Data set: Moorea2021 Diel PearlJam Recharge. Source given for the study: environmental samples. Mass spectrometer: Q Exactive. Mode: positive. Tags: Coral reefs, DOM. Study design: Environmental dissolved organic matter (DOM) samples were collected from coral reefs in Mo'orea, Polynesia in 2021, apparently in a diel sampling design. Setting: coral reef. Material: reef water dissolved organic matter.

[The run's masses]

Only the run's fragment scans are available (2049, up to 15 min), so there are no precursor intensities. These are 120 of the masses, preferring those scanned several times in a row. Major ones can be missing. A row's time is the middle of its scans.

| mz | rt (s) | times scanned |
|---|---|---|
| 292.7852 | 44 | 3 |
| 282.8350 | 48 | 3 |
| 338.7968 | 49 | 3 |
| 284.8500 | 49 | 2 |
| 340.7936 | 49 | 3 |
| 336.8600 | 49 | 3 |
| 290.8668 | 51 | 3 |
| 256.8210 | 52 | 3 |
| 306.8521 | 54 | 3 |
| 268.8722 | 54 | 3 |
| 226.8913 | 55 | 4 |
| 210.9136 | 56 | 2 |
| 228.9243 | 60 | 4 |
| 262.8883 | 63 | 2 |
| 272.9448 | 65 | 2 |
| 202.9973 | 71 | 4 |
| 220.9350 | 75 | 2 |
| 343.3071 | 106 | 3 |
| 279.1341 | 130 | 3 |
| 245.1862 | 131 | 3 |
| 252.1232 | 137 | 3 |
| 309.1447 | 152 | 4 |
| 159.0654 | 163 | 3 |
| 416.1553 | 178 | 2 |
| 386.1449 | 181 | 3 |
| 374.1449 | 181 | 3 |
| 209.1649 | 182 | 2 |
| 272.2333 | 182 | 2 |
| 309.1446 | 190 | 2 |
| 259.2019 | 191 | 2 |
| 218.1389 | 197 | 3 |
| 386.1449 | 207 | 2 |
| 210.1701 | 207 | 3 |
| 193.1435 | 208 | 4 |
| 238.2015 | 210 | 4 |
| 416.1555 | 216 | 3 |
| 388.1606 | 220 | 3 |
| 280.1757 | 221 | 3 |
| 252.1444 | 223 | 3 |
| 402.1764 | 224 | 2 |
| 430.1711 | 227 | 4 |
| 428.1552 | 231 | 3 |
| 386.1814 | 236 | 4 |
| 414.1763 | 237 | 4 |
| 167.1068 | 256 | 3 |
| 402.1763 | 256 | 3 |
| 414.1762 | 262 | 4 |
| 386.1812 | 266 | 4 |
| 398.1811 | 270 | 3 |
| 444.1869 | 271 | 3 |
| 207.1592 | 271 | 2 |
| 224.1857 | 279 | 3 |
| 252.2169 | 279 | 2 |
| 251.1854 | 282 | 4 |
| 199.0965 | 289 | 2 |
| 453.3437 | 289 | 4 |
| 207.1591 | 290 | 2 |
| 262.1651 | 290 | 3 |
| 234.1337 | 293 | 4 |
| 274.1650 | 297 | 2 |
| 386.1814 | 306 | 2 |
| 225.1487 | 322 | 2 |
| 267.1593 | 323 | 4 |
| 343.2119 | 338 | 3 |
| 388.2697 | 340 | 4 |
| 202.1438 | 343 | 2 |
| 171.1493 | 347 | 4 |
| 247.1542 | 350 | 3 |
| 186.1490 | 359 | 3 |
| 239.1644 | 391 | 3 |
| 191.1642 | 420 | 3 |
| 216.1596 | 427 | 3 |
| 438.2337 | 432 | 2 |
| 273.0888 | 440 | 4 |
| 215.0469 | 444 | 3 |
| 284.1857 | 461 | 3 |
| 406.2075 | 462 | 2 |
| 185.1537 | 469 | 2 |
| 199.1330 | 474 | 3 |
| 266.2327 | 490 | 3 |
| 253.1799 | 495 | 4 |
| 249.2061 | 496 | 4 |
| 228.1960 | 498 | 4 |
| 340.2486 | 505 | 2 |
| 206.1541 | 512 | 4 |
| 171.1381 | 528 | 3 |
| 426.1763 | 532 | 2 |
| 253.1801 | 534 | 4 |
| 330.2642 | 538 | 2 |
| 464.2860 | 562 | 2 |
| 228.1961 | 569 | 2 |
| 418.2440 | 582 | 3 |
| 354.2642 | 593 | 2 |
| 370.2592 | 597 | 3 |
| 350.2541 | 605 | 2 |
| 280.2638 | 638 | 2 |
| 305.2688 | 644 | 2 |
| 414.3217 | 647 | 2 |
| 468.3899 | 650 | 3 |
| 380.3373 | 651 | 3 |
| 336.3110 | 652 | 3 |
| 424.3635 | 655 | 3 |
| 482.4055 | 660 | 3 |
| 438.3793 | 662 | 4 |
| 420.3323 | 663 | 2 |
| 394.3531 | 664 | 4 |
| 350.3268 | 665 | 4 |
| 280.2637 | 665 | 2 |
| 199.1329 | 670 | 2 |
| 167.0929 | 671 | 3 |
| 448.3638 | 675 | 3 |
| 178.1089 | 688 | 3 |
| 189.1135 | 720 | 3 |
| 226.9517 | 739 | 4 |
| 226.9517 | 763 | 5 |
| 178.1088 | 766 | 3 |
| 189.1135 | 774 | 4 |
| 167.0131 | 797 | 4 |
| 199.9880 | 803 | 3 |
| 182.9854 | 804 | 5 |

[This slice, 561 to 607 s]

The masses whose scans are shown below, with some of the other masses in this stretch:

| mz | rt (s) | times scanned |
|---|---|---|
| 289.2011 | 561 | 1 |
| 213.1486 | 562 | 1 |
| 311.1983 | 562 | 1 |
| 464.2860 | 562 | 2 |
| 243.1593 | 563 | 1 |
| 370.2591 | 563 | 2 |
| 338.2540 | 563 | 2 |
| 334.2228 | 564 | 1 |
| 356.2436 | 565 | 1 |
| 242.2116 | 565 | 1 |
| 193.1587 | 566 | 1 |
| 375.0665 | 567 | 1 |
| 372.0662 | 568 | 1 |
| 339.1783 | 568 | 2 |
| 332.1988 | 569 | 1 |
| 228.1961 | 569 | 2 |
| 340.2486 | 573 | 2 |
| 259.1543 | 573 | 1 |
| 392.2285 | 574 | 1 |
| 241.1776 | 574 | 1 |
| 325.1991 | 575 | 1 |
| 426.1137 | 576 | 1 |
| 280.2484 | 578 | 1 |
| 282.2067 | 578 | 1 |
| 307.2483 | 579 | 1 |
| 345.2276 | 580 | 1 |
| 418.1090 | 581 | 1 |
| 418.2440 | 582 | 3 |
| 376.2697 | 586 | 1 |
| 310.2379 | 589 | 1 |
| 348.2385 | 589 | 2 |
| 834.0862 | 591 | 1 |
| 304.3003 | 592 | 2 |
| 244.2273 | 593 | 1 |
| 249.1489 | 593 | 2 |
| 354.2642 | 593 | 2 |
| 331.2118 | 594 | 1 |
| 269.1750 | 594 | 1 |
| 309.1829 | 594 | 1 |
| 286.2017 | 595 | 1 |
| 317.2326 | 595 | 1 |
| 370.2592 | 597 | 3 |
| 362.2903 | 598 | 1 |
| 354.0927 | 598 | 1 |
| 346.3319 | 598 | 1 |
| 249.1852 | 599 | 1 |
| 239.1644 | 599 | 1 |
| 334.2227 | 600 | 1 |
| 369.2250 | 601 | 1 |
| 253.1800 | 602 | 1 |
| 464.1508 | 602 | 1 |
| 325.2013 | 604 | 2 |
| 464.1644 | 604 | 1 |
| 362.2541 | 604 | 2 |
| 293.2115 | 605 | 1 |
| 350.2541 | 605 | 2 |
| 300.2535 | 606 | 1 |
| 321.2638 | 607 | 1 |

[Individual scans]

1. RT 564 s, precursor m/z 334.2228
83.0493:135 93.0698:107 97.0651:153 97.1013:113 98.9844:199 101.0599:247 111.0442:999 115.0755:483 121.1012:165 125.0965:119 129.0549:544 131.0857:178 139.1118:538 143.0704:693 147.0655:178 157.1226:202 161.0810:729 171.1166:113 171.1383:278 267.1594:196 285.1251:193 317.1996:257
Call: Fragment formulas: 161.0810 C7H13O4+, 143.0704 C7H11O3+, 139.1118 C9H15O+, 129.0549 C6H9O3+, 115.0755 C6H11O2+, 111.0442 C6H7O2+. C16H32NO6+; most likely C16H28O6 as [M+NH4]+. No structure assigned.

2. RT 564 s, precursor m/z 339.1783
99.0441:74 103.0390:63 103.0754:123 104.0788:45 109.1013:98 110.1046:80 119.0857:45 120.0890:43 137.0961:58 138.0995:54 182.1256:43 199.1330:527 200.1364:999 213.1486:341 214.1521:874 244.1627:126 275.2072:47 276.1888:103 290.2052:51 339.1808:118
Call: Elutes with scan 1, and the two masses fit one molecule, C16H28O6, as [M+NH4]+ there and [M+Na]+ here. So this ion is probably C16H28NaO6+.

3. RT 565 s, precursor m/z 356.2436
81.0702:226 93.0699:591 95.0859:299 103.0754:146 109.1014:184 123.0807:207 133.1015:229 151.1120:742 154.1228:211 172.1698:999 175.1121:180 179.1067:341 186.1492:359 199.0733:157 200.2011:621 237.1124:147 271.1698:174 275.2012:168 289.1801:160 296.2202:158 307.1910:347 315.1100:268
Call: Assigned product ions: 200.2011 C12H26NO+, 172.1698 C10H22NO+, 151.1120 C10H15O+. Composition C19H34NO5+; not identified further.

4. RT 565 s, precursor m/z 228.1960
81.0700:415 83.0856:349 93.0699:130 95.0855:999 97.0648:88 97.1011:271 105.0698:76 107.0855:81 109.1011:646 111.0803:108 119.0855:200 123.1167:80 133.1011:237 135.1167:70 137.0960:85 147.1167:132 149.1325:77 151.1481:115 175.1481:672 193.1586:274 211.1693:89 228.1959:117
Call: Composition C13H26NO2+; not identified further. Class: Fatty Acyls.

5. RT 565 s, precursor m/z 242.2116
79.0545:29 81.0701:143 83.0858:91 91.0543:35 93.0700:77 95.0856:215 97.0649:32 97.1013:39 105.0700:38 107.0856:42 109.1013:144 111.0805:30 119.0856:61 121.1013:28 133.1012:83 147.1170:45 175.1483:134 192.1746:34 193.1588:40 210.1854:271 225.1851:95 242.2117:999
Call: Composition C14H28NO2+; not identified further.

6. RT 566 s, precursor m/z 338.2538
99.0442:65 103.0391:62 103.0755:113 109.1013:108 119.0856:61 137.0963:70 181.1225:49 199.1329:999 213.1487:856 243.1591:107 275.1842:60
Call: Assigned product ions: 243.1591 C13H23O4+, 137.0963 C9H13O+, 109.1013 C8H13+, 103.0755 C5H11O2+, 103.0391 C4H7O3+, 99.0442 C5H7O2+. C16H36NO6+; most likely C16H32O6 as [M+NH4]+. No structure assigned. Some main peaks are unassigned, so the spectrum may be mixed.

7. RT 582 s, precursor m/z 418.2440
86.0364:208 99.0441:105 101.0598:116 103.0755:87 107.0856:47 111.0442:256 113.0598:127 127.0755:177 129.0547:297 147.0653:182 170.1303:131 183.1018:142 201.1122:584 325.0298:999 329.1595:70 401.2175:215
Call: Fragments: 401.2175 C20H33O8+, 201.1122 C10H17O4+, 129.0547 C6H9O3+, 111.0442 C6H7O2+. Composition C20H36NO8+; not identified further.

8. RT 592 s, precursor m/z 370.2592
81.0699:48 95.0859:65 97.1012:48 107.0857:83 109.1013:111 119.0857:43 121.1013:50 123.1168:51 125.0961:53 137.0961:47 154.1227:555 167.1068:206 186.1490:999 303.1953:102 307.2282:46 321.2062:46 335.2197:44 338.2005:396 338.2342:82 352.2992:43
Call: C20H36NO5+; most likely C20H35NO5 as [M+H]+. No structure assigned.

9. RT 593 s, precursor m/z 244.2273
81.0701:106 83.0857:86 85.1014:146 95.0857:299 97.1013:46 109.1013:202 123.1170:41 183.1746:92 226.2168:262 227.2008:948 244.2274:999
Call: Tentatively N-lauroylethanolamine, CCCCCCCCCCCC(=O)NCCO or a related isomer (C14H29NO2, [M+H]+). Class: Organonitrogen compounds.

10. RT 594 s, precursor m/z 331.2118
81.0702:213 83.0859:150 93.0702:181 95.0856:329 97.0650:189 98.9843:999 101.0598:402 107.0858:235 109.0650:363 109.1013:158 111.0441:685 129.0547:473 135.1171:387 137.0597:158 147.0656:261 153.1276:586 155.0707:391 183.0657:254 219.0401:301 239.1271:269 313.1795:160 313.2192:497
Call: C17H31O6+; most likely C17H30O6 as [M+H]+. No structure assigned. A better scan would help confirm this.

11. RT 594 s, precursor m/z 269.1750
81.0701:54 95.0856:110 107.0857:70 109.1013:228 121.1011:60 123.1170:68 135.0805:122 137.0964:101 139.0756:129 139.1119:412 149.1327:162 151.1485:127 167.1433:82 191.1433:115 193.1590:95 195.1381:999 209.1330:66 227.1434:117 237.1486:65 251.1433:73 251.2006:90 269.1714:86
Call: Assigned product ions: 195.1381 C12H19O2+, 151.1485 C11H19+, 149.1327 C11H17+, 139.1119 C9H15O+, 139.0756 C8H11O2+, 109.1013 C8H13+. C15H25O4+; most likely C15H24O4 as [M+H]+. No structure assigned.

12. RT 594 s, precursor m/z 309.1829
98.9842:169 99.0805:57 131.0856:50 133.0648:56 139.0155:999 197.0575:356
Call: Tentative composition C14H30O5P+.

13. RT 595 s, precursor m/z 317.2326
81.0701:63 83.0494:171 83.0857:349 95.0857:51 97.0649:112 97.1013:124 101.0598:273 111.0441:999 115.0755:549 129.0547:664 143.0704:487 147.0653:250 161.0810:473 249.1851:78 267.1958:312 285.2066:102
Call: Peaks explained: 161.0810 C7H13O4+, 143.0704 C7H11O3+, 129.0547 C6H9O3+, 115.0755 C6H11O2+, 111.0441 C6H7O2+, 83.0857 C6H11+. Tentatively 7-(10-hydroxydecoxy)-7-oxoheptanoic acid, O=C(O)CCCCCC(=O)OCCCCCCCCCCO or a related isomer (C17H32O5, [M+H]+).
Possible structures for C17H32O5 [M+H]+ (probability):
  7-(10-hydroxydecoxy)-7-oxoheptanoic acid, O=C(O)CCCCCC(=O)OCCCCCCCCCCO (0.21)
  not listed (0.79)

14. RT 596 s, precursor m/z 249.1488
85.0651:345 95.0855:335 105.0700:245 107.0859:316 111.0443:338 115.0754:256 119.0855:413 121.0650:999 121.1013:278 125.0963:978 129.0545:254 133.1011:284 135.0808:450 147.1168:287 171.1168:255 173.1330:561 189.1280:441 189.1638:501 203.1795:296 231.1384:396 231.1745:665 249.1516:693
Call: Assigned product ions: 173.1330 C13H17+, 135.0808 C9H11O+, 125.0963 C8H13O+, 121.0650 C8H9O+. C15H21O3+; most likely C15H20O3 as [M+H]+. No structure assigned.

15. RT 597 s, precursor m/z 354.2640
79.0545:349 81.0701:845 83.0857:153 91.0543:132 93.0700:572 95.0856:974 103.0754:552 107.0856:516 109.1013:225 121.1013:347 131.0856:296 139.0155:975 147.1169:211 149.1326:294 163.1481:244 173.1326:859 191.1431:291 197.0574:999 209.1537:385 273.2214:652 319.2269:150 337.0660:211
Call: Peaks explained: 173.1326 C13H17+, 95.0856 C7H11+. C20H36NO4+; most likely C20H32O4 as [M+NH4]+. No structure assigned.
Possible structures for C20H32O4 [M+NH4]+ (probability):
  O=C(O)C1CCC(C2CCC(C3CCC(C(=O)O)CC3)CC2)CC1 (0.08)
  O=C(O)C1CCC(C2CCCC(C3CCC(C(=O)O)CC3)C2)CC1 (0.05)
  not listed (0.87)

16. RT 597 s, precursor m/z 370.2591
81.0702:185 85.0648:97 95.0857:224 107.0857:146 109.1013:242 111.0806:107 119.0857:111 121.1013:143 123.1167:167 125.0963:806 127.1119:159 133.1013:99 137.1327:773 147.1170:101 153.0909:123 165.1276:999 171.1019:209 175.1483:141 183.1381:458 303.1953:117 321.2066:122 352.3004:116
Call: C20H36NO5+; most likely C20H32O5 as [M+NH4]+. No structure assigned.

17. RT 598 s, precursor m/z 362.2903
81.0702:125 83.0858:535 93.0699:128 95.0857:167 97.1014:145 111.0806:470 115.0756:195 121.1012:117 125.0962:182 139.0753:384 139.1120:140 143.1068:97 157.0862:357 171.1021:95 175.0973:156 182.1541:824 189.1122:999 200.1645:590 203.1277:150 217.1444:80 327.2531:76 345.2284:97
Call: Peaks explained: 200.1645 C11H22NO2+, 189.1122 C9H17O4+, 182.1541 C11H20NO+, 83.0858 C6H11+. Composition C19H40NO5+; not identified further.

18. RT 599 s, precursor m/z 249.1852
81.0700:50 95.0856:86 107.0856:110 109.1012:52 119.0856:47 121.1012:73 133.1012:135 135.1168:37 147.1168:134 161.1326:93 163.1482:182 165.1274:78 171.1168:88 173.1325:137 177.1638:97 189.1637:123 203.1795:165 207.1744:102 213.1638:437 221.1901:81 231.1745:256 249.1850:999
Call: Composition C16H25O2+; not identified further.

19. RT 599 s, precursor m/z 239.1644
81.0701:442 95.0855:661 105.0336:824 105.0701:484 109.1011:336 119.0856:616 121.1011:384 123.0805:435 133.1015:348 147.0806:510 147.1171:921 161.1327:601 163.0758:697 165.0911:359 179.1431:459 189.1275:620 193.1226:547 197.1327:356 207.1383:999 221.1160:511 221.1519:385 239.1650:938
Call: Assigned ions: 207.1383 C13H19O2+, 147.1171 C11H15+, 105.0336 C7H5O+, 95.0855 C7H11+. Composition C14H23O3+; not identified further.

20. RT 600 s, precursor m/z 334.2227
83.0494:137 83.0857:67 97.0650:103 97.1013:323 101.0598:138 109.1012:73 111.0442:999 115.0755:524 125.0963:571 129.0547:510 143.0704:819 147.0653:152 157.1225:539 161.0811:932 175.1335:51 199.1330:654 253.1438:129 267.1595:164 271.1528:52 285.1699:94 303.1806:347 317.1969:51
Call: C16H32NO6+; most likely C16H28O6 as [M+NH4]+. No structure assigned. Class: Fatty Acyls.

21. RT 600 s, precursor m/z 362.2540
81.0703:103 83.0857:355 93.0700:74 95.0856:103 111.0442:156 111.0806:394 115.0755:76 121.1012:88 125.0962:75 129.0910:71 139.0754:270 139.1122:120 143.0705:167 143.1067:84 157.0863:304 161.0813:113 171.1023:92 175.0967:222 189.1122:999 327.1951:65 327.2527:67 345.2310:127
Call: Composition C18H36NO6+; not identified further. Class: Fatty Acyls.

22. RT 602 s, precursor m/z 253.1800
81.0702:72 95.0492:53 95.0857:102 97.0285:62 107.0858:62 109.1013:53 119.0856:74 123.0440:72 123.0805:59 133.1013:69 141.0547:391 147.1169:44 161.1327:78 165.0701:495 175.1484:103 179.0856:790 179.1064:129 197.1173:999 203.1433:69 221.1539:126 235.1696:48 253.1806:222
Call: Assigned product ions: 197.1173 C11H17O3+, 179.1064 C11H15O2+, 141.0547 C7H9O3+. C15H25O3+; most likely C15H24O3 as [M+H]+. No structure assigned.

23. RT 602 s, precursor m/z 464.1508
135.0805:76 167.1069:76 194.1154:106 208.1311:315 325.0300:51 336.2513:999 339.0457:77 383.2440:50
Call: Small ions: 167.1069 C10H15O2+, 135.0805 C9H11O+.

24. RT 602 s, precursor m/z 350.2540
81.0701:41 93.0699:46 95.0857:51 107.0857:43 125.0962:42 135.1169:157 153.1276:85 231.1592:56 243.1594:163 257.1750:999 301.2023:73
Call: Assigned product ions: 257.1750 C14H25O4+, 135.1169 C10H15+. C17H36NO6+; most likely C17H32O6 as [M+NH4]+. No structure assigned.

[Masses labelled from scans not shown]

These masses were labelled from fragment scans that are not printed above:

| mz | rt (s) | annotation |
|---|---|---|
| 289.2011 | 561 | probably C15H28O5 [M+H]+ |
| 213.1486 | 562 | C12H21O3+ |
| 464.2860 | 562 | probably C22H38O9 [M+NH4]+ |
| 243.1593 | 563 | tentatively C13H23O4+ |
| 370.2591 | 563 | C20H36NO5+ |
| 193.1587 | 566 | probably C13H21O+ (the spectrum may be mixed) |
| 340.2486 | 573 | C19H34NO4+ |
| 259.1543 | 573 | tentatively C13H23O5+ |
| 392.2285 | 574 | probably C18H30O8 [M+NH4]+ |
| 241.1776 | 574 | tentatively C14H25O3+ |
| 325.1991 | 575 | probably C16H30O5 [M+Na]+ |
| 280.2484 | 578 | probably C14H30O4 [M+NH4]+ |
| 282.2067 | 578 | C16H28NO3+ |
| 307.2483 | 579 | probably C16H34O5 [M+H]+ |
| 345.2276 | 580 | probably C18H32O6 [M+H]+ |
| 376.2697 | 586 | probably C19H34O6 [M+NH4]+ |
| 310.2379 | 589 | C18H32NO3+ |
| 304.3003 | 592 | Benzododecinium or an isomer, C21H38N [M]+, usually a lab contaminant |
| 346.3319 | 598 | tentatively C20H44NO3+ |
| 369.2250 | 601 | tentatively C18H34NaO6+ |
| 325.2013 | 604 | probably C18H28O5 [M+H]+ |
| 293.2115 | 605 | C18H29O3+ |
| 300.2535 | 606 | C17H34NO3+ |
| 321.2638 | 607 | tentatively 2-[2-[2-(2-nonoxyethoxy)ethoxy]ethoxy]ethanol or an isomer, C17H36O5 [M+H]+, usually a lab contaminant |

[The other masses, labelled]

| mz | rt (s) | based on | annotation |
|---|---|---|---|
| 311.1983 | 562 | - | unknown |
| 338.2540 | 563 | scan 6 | probably C16H32O6 [M+NH4]+ (the spectrum may be mixed) |
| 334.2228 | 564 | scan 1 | probably C16H28O6 [M+NH4]+ |
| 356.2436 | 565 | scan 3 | C19H34NO5+ |
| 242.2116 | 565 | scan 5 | C14H28NO2+ |
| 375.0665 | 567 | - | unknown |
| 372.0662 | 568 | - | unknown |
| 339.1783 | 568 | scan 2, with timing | probably [M+Na]+ of the molecule that gives 334.2228 (C16H28O6) |
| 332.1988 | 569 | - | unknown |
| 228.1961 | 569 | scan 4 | C13H26NO2+ |
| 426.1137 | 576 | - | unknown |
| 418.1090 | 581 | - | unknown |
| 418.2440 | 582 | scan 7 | C20H36NO8+ |
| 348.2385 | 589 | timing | probably [M+NH4]+ of the molecule that gives 331.2118 (C17H30O6) |
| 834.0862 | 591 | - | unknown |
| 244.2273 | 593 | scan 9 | tentatively N-lauroylethanolamine or an isomer, C14H29NO2 [M+H]+ |
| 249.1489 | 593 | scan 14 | probably C15H20O3 [M+H]+ |
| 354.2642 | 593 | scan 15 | probably C20H32O4 [M+NH4]+ |
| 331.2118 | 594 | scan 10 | probably C17H30O6 [M+H]+ |
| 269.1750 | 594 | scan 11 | probably C15H24O4 [M+H]+ |
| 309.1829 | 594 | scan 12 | tentatively C14H30O5P+ |
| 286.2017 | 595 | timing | probably [M+NH4]+ of the molecule that gives 269.1750 (C15H24O4) |
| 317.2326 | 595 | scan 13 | tentatively 7-(10-hydroxydecoxy)-7-oxoheptanoic acid or an isomer, C17H32O5 [M+H]+ |
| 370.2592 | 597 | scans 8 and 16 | probably C20H35NO5 [M+H]+ |
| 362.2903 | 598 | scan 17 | C19H40NO5+ |
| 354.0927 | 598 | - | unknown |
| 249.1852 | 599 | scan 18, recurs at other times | C16H25O2+ (perhaps background, or a peak's tail) |
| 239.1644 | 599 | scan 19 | C14H23O3+ |
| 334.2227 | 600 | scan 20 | probably C16H28O6 [M+NH4]+ |
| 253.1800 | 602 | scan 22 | probably C15H24O3 [M+H]+ |
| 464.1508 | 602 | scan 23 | unknown |
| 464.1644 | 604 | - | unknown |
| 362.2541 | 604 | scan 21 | C18H36NO6+ |
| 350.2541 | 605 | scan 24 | probably C17H32O6 [M+NH4]+ |

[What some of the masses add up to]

- At 564 s, 2 masses probably come from one molecule, C16H28O6: 334.2228 [M+NH4]+ and 339.1783 [M+Na]+.
- At 594 s, 2 masses probably come from one molecule, C17H30O6: 331.2118 [M+H]+ and 348.2385 [M+NH4]+.
- At 594 s, 2 masses probably come from one molecule, C15H24O4: 269.1750 [M+H]+ and 286.2017 [M+NH4]+.